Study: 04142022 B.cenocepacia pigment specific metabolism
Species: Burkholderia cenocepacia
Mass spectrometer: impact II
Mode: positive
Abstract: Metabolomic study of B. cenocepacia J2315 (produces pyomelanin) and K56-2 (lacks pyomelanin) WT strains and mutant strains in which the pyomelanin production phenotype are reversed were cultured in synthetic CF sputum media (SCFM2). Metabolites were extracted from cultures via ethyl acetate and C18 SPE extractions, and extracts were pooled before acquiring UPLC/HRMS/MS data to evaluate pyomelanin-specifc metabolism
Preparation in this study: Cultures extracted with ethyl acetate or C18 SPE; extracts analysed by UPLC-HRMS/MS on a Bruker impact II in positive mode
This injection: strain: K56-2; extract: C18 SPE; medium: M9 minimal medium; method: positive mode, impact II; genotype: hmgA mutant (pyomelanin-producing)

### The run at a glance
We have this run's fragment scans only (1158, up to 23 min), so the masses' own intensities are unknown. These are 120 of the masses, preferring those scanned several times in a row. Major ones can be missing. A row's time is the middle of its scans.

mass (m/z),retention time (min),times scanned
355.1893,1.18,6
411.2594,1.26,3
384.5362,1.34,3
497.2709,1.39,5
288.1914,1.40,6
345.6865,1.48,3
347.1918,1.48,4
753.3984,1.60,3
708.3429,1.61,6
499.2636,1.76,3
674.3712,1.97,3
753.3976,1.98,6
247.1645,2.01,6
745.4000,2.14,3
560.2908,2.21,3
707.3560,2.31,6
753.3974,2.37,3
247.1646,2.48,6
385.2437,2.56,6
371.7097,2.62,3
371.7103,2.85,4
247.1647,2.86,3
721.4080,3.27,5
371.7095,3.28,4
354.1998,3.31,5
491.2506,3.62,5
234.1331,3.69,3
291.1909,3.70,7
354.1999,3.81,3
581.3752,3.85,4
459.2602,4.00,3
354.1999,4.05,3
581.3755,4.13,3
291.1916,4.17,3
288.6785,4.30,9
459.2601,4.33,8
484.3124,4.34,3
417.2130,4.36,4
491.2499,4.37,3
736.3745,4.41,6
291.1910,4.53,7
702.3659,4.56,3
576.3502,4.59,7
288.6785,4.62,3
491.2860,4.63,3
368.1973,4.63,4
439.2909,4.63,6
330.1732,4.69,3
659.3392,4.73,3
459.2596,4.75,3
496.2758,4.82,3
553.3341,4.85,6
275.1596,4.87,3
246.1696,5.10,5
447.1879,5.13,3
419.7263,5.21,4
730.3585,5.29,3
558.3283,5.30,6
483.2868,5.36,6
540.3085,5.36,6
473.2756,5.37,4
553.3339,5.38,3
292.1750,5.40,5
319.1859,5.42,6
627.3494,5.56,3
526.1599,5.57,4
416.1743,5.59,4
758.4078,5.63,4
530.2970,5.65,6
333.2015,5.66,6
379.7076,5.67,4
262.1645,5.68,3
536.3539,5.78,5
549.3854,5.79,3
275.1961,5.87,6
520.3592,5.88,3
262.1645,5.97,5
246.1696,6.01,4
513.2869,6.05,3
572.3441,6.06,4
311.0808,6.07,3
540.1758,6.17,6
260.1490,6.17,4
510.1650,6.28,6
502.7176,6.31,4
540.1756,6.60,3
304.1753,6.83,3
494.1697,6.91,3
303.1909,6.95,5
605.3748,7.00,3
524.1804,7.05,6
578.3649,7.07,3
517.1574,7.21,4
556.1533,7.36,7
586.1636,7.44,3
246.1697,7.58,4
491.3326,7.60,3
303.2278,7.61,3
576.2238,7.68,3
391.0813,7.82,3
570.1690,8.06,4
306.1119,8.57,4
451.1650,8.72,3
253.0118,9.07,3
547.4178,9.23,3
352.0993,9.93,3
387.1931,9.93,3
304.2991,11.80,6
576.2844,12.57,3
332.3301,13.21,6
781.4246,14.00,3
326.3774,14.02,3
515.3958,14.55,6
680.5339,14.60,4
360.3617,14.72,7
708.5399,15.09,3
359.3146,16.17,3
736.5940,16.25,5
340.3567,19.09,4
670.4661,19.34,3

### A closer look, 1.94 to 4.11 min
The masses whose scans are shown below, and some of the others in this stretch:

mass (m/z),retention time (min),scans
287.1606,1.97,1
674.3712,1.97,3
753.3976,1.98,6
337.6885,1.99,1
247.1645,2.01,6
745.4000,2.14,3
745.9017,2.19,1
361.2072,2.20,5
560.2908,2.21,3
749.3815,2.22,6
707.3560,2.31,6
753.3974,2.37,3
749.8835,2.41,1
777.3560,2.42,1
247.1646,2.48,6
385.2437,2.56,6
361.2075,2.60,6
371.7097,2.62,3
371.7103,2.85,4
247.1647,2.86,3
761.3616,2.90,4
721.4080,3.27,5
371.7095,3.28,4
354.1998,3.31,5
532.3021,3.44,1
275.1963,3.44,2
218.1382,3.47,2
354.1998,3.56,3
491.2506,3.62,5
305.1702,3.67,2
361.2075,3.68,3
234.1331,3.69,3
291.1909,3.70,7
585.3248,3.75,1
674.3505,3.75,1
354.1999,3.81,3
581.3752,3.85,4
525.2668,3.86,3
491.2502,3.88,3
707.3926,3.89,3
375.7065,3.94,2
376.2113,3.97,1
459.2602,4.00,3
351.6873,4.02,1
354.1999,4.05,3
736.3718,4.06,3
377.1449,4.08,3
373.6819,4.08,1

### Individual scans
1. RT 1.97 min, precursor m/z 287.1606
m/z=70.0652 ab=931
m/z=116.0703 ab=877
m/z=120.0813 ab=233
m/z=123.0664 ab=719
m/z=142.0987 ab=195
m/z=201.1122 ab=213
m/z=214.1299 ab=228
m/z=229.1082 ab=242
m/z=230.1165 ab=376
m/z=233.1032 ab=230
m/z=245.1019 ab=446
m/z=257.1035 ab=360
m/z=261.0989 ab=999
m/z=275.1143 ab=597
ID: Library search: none. No confident formula. By mass alone: 120.0813 C8H10N+, 116.0703 C5H10NO2+, 70.0652 C4H8N+. Possible markers: 120.0813 (phenylalanine immonium), 70.0652 (proline immonium).

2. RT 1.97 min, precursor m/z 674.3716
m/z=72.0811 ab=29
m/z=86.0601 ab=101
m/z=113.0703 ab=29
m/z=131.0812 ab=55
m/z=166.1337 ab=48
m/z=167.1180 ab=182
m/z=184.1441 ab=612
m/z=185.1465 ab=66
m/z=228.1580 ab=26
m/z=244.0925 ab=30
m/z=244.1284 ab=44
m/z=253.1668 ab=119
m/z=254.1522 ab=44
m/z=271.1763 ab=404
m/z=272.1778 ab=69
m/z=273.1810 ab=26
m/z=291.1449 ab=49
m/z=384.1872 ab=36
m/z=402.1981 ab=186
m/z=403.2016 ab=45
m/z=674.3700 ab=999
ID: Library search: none. No confident formula. By mass alone: 167.1180 C9H15N2O+, 131.0812 C5H11N2O2+, 86.0601 C4H8NO+.

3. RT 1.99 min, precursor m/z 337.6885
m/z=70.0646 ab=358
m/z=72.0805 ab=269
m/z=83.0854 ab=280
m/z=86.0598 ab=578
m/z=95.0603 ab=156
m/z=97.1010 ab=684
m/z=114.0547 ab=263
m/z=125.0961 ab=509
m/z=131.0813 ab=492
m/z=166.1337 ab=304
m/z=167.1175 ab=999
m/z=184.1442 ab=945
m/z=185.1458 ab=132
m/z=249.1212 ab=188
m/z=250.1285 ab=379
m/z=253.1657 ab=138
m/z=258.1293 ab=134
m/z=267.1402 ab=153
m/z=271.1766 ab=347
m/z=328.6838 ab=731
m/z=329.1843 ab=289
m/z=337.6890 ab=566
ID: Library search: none. No confident formula. By mass alone: 131.0813 C5H11N2O2+, 114.0547 C5H8NO2+, 97.1010 C7H13+, 95.0603 C5H7N2+, 86.0598 C4H8NO+, 83.0854 C6H11+, 72.0805 C4H10N+, 70.0646 C4H8N+. Possible markers: 70.0646 (proline immonium).

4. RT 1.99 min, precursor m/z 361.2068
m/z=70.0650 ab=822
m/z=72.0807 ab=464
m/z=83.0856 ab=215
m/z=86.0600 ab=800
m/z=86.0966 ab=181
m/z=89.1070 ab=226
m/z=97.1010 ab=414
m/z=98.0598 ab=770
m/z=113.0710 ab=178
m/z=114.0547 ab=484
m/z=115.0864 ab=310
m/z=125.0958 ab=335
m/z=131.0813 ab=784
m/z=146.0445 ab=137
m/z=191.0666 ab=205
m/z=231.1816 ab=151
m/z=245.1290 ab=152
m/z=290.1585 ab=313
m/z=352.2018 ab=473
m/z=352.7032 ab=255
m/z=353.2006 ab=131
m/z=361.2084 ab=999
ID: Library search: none. No confident formula. By mass alone: 131.0813 C5H11N2O2+, 115.0864 C5H11N2O+, 114.0547 C5H8NO2+, 113.0710 C5H9N2O+, 97.1010 C7H13+, 89.1070 C4H13N2+, 86.0966 C5H12N+, 86.0600 C4H8NO+, 83.0856 C6H11+, 72.0807 C4H10N+, 70.0650 C4H8N+. Possible markers: 86.0966 (leucine or isoleucine immonium), 70.0650 (proline immonium).

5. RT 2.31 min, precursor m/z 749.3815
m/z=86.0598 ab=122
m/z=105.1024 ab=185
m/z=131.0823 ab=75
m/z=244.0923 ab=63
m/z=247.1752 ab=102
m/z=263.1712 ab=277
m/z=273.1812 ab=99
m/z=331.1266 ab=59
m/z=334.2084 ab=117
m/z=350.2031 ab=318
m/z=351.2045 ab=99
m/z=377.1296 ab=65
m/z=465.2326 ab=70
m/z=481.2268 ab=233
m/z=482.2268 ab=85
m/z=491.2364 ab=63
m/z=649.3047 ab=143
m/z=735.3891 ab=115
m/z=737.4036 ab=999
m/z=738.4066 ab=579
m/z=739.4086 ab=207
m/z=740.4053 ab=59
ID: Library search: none. No confident formula. By mass alone: 105.1024 C4H13N2O+, 86.0598 C4H8NO+.

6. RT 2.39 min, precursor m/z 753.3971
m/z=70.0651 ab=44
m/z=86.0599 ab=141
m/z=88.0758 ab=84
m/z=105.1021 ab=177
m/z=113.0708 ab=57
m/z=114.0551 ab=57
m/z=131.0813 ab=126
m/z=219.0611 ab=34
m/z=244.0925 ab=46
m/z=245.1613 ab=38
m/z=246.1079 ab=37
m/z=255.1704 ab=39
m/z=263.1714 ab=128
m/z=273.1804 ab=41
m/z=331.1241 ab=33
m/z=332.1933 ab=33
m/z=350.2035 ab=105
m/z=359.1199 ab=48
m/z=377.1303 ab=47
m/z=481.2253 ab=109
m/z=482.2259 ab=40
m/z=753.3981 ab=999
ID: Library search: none. No confident formula. By mass alone: 131.0813 C5H11N2O2+, 114.0551 C5H8NO2+, 113.0708 C5H9N2O+, 105.1021 C4H13N2O+, 88.0758 C4H10NO+, 86.0599 C4H8NO+, 70.0651 C4H8N+. Possible markers: 70.0651 (proline immonium).

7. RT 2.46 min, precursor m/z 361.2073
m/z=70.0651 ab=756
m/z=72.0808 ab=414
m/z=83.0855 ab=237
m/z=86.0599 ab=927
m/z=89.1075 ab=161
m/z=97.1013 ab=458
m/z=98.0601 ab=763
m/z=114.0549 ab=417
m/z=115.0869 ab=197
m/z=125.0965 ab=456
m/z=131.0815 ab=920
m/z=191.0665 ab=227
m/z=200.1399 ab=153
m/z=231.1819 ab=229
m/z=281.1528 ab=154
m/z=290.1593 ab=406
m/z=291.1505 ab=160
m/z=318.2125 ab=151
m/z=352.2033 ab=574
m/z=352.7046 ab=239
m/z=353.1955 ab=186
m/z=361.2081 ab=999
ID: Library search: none. No confident formula. By mass alone: 125.0965 C8H13O+, 115.0869 C5H11N2O+, 114.0549 C5H8NO2+, 98.0601 C5H8NO+, 97.1013 C7H13+, 89.1075 C4H13N2+, 86.0599 C4H8NO+, 83.0855 C6H11+, 72.0808 C4H10N+, 70.0651 C4H8N+. Possible markers: 70.0651 (proline immonium).

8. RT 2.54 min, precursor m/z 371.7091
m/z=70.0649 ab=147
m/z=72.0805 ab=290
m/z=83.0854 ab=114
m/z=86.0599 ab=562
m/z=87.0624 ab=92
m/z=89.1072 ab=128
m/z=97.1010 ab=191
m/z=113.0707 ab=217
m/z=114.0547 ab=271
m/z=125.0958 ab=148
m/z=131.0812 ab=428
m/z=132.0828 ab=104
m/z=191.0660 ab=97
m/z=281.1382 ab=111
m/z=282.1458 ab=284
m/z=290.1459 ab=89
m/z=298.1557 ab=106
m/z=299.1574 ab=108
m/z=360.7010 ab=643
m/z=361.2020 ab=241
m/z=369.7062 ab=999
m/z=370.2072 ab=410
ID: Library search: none. No confident formula. By mass alone: 131.0812 C5H11N2O2+, 114.0547 C5H8NO2+, 113.0707 C5H9N2O+, 97.1010 C7H13+, 89.1072 C4H13N2+, 86.0599 C4H8NO+, 83.0854 C6H11+, 72.0805 C4H10N+, 70.0649 C4H8N+.

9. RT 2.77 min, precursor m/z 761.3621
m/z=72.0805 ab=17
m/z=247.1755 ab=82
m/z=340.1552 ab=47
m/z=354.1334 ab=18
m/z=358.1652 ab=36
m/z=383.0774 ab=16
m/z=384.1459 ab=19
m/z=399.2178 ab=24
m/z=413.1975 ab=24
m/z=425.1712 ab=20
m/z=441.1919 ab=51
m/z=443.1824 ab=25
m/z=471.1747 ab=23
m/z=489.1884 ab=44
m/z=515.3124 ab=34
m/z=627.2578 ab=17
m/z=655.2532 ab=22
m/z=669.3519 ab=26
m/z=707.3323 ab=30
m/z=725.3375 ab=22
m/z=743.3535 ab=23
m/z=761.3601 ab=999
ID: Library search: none. No confident formula. Mass differences fit H2O to 743.3535, 3 H2O to 707.3323. By mass alone: 72.0805 C4H10N+.

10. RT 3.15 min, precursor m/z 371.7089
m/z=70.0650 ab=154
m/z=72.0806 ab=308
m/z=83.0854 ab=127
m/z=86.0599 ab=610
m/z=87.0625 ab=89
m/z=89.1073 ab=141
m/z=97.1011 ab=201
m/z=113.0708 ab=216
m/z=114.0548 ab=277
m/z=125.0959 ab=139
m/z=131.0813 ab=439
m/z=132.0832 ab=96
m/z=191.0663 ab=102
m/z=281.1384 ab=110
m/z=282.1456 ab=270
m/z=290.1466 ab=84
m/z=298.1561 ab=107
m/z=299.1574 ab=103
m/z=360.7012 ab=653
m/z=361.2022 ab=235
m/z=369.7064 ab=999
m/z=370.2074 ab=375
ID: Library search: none. No confident formula. By mass alone: 131.0813 C5H11N2O2+, 114.0548 C5H8NO2+, 113.0708 C5H9N2O+, 97.1011 C7H13+, 89.1073 C4H13N2+, 86.0599 C4H8NO+, 83.0854 C6H11+, 72.0806 C4H10N+, 70.0650 C4H8N+. Possible markers: 70.0650 (proline immonium).

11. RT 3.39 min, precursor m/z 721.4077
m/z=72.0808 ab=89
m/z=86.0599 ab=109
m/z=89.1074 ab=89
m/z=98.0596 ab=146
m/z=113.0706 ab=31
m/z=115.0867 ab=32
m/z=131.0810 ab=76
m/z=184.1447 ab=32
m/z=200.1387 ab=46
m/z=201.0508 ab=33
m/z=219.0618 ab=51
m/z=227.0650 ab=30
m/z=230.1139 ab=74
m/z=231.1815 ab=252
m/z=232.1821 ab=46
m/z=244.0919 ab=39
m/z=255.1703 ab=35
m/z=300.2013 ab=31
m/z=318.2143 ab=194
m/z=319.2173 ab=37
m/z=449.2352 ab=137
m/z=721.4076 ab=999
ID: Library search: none. No confident formula. By mass alone: 131.0810 C5H11N2O2+, 115.0867 C5H11N2O+, 113.0706 C5H9N2O+, 89.1074 C4H13N2+, 86.0599 C4H8NO+, 72.0808 C4H10N+.

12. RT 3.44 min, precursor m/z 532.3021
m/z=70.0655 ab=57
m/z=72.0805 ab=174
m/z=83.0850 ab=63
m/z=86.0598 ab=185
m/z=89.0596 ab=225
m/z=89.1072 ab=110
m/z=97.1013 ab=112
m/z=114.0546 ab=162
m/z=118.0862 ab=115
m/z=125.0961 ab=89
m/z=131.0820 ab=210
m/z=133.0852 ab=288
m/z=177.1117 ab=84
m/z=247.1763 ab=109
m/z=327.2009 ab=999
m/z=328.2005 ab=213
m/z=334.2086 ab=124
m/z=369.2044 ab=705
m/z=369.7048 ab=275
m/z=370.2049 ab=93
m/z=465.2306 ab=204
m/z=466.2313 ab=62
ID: Best ion formula, uncertain: C26H47NO8P+. This spectrum alone may not be enough to confirm it.
Fragment ions:
  m/z 177.1117 C8H17O4+
  m/z 133.0852 C6H13O3+
  m/z 125.0961 C8H13O+
  m/z 118.0862 C5H12NO2+
  m/z 114.0546 C5H8NO2+
  m/z 97.1013 C7H13+
  m/z 89.0596 C4H9O2+
  m/z 86.0598 C4H8NO+
  m/z 83.0850 C6H11+
  m/z 72.0805 C4H10N+
  m/z 70.0655 C4H8N+

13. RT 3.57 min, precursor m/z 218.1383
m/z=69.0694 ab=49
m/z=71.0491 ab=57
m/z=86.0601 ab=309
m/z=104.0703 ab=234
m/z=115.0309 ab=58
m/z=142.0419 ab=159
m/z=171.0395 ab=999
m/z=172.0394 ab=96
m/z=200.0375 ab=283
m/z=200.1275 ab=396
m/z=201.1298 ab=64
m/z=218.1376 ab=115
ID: Best ion formula, uncertain: C10H20NO4+.

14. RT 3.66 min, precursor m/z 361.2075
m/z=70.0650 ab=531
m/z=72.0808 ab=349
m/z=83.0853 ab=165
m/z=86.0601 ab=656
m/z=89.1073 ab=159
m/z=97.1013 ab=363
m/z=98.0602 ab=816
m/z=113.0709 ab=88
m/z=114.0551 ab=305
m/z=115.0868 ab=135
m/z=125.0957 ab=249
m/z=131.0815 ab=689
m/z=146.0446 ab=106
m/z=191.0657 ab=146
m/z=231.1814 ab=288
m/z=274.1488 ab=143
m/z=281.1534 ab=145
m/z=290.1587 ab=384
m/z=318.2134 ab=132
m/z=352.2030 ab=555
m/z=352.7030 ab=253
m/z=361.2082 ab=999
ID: Best ion formula, uncertain: C15H29N4O6+. This spectrum alone may not be enough to confirm it.
Fragment ions:
  m/z 361.2082 C15H29N4O6+ (precursor)
  m/z 290.1587 C13H24NO6+ loss of C2H5N3
  m/z 231.1814 C10H23N4O2+
  m/z 191.0657 C6H11N2O5+
  m/z 146.0446 C5H8NO4+
  m/z 131.0815 C5H11N2O2+
  m/z 125.0957 C8H13O+
  m/z 115.0868 C5H11N2O+
  m/z 114.0551 C5H8NO2+
  m/z 113.0709 C5H9N2O+
  m/z 98.0602 C5H8NO+
  m/z 97.1013 C7H13+
  m/z 89.1073 C4H13N2+
  m/z 86.0601 C4H8NO+
  m/z 83.0853 C6H11+
  m/z 72.0808 C4H10N+
  m/z 70.0650 C4H8N+
Chance of each structure for C15H28N4O6 [M+H]+:
  17% Ile-Gln-Thr, CCC(C)C(N)C(=O)NC(CCC(N)=O)C(=O)NC(C(=O)O)C(C)O
  5% Leu-Gln-Thr, CC(C)CC(N)C(=O)NC(CCC(N)=O)C(=O)NC(C(=O)O)C(C)O
  78% other

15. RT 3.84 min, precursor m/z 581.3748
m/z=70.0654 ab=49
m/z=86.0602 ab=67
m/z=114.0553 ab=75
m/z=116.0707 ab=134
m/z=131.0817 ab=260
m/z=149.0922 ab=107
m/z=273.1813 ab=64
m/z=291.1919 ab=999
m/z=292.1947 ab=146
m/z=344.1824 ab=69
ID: Best ion formula, uncertain: C26H53N4O10+.
Fragment ions:
  m/z 291.1919 C13H27N2O5+
  m/z 273.1813 C13H25N2O4+
  m/z 149.0922 C5H13N2O3+
  m/z 131.0817 C5H11N2O2+
  m/z 116.0707 C5H10NO2+
  m/z 114.0553 C5H8NO2+
  m/z 86.0602 C4H8NO+
  m/z 70.0654 C4H8N+

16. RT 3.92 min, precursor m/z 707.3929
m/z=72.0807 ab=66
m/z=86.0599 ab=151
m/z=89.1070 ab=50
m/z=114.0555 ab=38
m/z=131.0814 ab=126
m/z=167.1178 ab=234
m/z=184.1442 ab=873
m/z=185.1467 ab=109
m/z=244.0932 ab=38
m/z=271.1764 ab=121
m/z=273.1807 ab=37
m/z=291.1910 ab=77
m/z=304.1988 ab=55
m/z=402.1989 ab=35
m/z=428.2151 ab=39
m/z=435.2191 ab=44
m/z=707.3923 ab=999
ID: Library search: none. No confident formula. By mass alone: 131.0814 C5H11N2O2+, 89.1070 C4H13N2+, 86.0599 C4H8NO+, 72.0807 C4H10N+.

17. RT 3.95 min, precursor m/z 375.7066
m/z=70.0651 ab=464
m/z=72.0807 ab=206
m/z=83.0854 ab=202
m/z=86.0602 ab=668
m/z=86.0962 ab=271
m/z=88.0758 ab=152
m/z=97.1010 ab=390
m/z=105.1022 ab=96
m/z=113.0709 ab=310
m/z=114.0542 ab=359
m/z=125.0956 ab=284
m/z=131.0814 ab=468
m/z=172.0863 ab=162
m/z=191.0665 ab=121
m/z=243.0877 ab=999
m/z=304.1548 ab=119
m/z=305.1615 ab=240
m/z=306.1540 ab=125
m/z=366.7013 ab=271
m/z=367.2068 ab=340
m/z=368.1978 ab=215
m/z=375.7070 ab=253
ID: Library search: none. No confident formula. By mass alone: 172.0863 C10H10N3+, 131.0814 C5H11N2O2+, 114.0542 C5H8NO2+, 113.0709 C5H9N2O+, 105.1022 C4H13N2O+, 97.1010 C7H13+, 88.0758 C4H10NO+, 86.0962 C5H12N+, 86.0602 C4H8NO+, 83.0854 C6H11+, 72.0807 C4H10N+, 70.0651 C4H8N+. Possible markers: 86.0962 (leucine or isoleucine immonium), 70.0651 (proline immonium).

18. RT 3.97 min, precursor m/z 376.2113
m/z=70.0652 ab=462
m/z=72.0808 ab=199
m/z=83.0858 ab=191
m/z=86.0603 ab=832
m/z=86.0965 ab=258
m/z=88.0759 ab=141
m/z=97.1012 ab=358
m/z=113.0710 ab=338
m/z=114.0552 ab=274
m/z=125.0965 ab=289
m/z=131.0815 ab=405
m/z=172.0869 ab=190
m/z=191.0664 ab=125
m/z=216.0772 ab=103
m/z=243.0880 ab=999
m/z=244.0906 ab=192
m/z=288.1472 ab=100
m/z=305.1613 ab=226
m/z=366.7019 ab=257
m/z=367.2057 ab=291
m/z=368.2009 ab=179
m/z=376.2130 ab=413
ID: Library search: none. No confident formula. By mass alone: 125.0965 C8H13O+, 114.0552 C5H8NO2+, 113.0710 C5H9N2O+, 97.1012 C7H13+, 88.0759 C4H10NO+, 86.0965 C5H12N+, 86.0603 C4H8NO+, 83.0858 C6H11+, 72.0808 C4H10N+, 70.0652 C4H8N+. Possible markers: 86.0965 (leucine or isoleucine immonium), 70.0652 (proline immonium).

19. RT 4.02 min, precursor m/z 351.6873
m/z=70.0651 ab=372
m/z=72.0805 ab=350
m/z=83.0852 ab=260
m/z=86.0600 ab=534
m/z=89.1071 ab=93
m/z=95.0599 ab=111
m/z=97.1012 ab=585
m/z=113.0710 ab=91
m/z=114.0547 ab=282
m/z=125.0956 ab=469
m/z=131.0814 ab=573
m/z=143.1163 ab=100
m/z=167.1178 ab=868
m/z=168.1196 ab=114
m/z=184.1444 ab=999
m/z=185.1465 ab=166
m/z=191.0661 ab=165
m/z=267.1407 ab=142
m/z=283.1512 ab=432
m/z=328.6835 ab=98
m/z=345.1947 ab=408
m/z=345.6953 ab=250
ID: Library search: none. No confident formula. By mass alone: 131.0814 C5H11N2O2+, 114.0547 C5H8NO2+, 113.0710 C5H9N2O+, 97.1012 C7H13+, 95.0599 C5H7N2+, 89.1071 C4H13N2+, 86.0600 C4H8NO+, 83.0852 C6H11+, 72.0805 C4H10N+, 70.0651 C4H8N+. Possible markers: 70.0651 (proline immonium).

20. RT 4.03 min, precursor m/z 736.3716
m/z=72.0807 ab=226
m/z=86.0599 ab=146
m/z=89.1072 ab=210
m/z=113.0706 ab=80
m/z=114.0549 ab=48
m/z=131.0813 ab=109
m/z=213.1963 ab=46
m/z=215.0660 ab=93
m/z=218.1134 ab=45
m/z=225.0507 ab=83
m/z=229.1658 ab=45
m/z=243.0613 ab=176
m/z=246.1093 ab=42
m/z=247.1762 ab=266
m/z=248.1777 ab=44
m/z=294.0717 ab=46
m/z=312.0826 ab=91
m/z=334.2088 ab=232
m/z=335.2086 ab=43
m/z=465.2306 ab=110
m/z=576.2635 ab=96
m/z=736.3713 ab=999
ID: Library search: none. No confident formula. By mass alone: 131.0813 C5H11N2O2+, 114.0549 C5H8NO2+, 113.0706 C5H9N2O+, 89.1072 C4H13N2+, 86.0599 C4H8NO+, 72.0807 C4H10N+.

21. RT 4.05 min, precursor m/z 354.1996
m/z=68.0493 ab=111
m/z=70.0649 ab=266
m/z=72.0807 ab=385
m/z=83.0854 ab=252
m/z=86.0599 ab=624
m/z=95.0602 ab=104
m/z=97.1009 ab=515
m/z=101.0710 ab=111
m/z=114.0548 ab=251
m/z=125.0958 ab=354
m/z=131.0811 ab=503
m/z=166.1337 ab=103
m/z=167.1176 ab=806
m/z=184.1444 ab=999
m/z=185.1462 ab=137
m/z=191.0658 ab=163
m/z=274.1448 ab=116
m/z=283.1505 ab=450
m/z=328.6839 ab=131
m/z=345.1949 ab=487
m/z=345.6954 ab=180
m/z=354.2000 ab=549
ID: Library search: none. No confident formula. By mass alone: 131.0811 C5H11N2O2+, 114.0548 C5H8NO2+, 101.0710 C4H9N2O+, 97.1009 C7H13+, 95.0602 C5H7N2+, 86.0599 C4H8NO+, 83.0854 C6H11+, 72.0807 C4H10N+, 70.0649 C4H8N+, 68.0493 C4H6N+. Possible markers: 70.0649 (proline immonium).

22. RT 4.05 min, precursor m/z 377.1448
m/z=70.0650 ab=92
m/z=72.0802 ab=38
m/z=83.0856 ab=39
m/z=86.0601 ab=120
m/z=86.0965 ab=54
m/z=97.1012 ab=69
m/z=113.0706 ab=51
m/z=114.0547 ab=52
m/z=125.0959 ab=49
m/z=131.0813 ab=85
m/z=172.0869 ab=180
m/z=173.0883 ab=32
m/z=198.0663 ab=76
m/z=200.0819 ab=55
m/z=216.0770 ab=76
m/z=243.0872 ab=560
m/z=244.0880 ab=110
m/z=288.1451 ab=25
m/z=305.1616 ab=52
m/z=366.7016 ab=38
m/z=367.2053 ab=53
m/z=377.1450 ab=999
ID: [M+H]+ of C17H20N4O6; best candidate, uncertain: Riboflavin, Cc1cc2nc3c(=O)[nH]c(=O)nc-3n(CC(O)C(O)C(O)CO)c2cc1C. Class: Pteridines and derivatives.
Fragment ions:
  m/z 377.1450 C17H21N4O6+ (precursor)
  m/z 305.1616 C15H21N4O3+ loss of C2O3
  m/z 216.0770 C11H10N3O2+
  m/z 200.0819 C11H10N3O+
  m/z 198.0663 C11H8N3O+
  m/z 172.0869 C10H10N3+
  m/z 131.0813 C5H11N2O2+
  m/z 125.0959 C8H13O+
  m/z 114.0547 C5H8NO2+
  m/z 113.0706 C5H9N2O+
  m/z 97.1012 C7H13+
  m/z 86.0965 C5H12N+
  m/z 86.0601 C4H8NO+
  m/z 83.0856 C6H11+
  m/z 72.0802 C4H10N+
  m/z 70.0650 C4H8N+
Chance of each structure for C17H20N4O6 [M+H]+:
  66% Riboflavin, Cc1cc2nc3c(=O)[nH]c(=O)nc-3n(CC(O)C(O)C(O)CO)c2cc1C
  11% Cc1cc2nc(-c3nnco3)c(=O)n(CC(O)C(O)C(O)CO)c2cc1C
  6% Cc1cccc2c1nc1c(=O)n(C)c(=O)nc-1n2CC(O)C(O)C(O)CO
  6% Cc1cc2nc3[nH]c(=O)n(CC(O)C(O)C(O)CO)c(=O)c3nc2cc1C
  11% other

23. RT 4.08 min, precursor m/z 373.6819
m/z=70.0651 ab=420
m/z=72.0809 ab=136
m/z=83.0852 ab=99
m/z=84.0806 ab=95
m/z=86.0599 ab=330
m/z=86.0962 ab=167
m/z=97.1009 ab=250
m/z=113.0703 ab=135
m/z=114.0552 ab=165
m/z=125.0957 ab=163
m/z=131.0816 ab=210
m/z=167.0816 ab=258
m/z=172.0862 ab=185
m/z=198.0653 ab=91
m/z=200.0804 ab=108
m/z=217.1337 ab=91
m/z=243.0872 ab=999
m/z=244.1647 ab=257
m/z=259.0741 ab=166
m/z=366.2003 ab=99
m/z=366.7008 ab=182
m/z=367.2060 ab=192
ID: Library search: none. No confident formula. By mass alone: 172.0862 C10H10N3+, 114.0552 C5H8NO2+, 113.0703 C5H9N2O+, 97.1009 C7H13+, 86.0962 C5H12N+, 86.0599 C4H8NO+, 84.0806 C5H10N+, 83.0852 C6H11+, 72.0809 C4H10N+, 70.0651 C4H8N+. Possible markers: 86.0962 (leucine or isoleucine immonium), 70.0651 (proline immonium).

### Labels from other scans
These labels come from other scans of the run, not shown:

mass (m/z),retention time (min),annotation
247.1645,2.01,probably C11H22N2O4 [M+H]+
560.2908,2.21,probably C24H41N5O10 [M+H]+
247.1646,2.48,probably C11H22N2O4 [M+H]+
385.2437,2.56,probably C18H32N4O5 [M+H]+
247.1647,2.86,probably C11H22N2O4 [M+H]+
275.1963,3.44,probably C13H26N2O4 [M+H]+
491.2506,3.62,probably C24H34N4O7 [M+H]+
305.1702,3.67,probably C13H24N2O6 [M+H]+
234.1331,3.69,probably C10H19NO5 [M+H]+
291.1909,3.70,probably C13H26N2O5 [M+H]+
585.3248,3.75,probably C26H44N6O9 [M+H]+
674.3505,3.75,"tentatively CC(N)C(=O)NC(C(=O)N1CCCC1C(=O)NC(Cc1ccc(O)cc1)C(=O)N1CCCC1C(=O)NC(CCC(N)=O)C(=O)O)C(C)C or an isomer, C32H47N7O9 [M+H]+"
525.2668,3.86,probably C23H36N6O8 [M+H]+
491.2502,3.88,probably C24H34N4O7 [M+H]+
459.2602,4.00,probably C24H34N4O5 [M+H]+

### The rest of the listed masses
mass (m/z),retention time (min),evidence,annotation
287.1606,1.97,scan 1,unlabelled
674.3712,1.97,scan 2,unlabelled
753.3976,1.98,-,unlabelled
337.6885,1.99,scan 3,unlabelled
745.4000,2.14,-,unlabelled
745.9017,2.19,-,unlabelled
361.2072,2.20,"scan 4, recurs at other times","unlabelled (perhaps background, or a peak's tail)"
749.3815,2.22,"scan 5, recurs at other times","unlabelled (perhaps background, or a peak's tail)"
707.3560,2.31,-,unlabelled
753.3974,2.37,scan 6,unlabelled
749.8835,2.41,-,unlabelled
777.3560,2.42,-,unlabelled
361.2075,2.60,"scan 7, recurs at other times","unlabelled (perhaps background, or a peak's tail)"
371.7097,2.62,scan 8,unlabelled
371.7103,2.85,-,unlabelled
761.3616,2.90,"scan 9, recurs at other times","unlabelled (perhaps background, or a peak's tail)"
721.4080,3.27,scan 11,unlabelled
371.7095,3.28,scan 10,unlabelled
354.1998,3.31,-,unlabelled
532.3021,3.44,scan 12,tentatively C26H47NO8P+
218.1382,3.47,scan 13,tentatively C10H20NO4+
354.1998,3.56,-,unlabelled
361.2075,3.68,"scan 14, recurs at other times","tentatively C15H29N4O6+ (perhaps background, or a peak's tail)"
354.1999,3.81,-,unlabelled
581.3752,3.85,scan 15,tentatively C26H53N4O10+
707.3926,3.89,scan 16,unlabelled
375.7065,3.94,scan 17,unlabelled
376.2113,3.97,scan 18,unlabelled
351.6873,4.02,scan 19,unlabelled
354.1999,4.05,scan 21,unlabelled
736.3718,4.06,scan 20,unlabelled
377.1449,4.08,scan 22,"tentatively Riboflavin, C17H20N4O6 [M+H]+"
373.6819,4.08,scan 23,unlabelled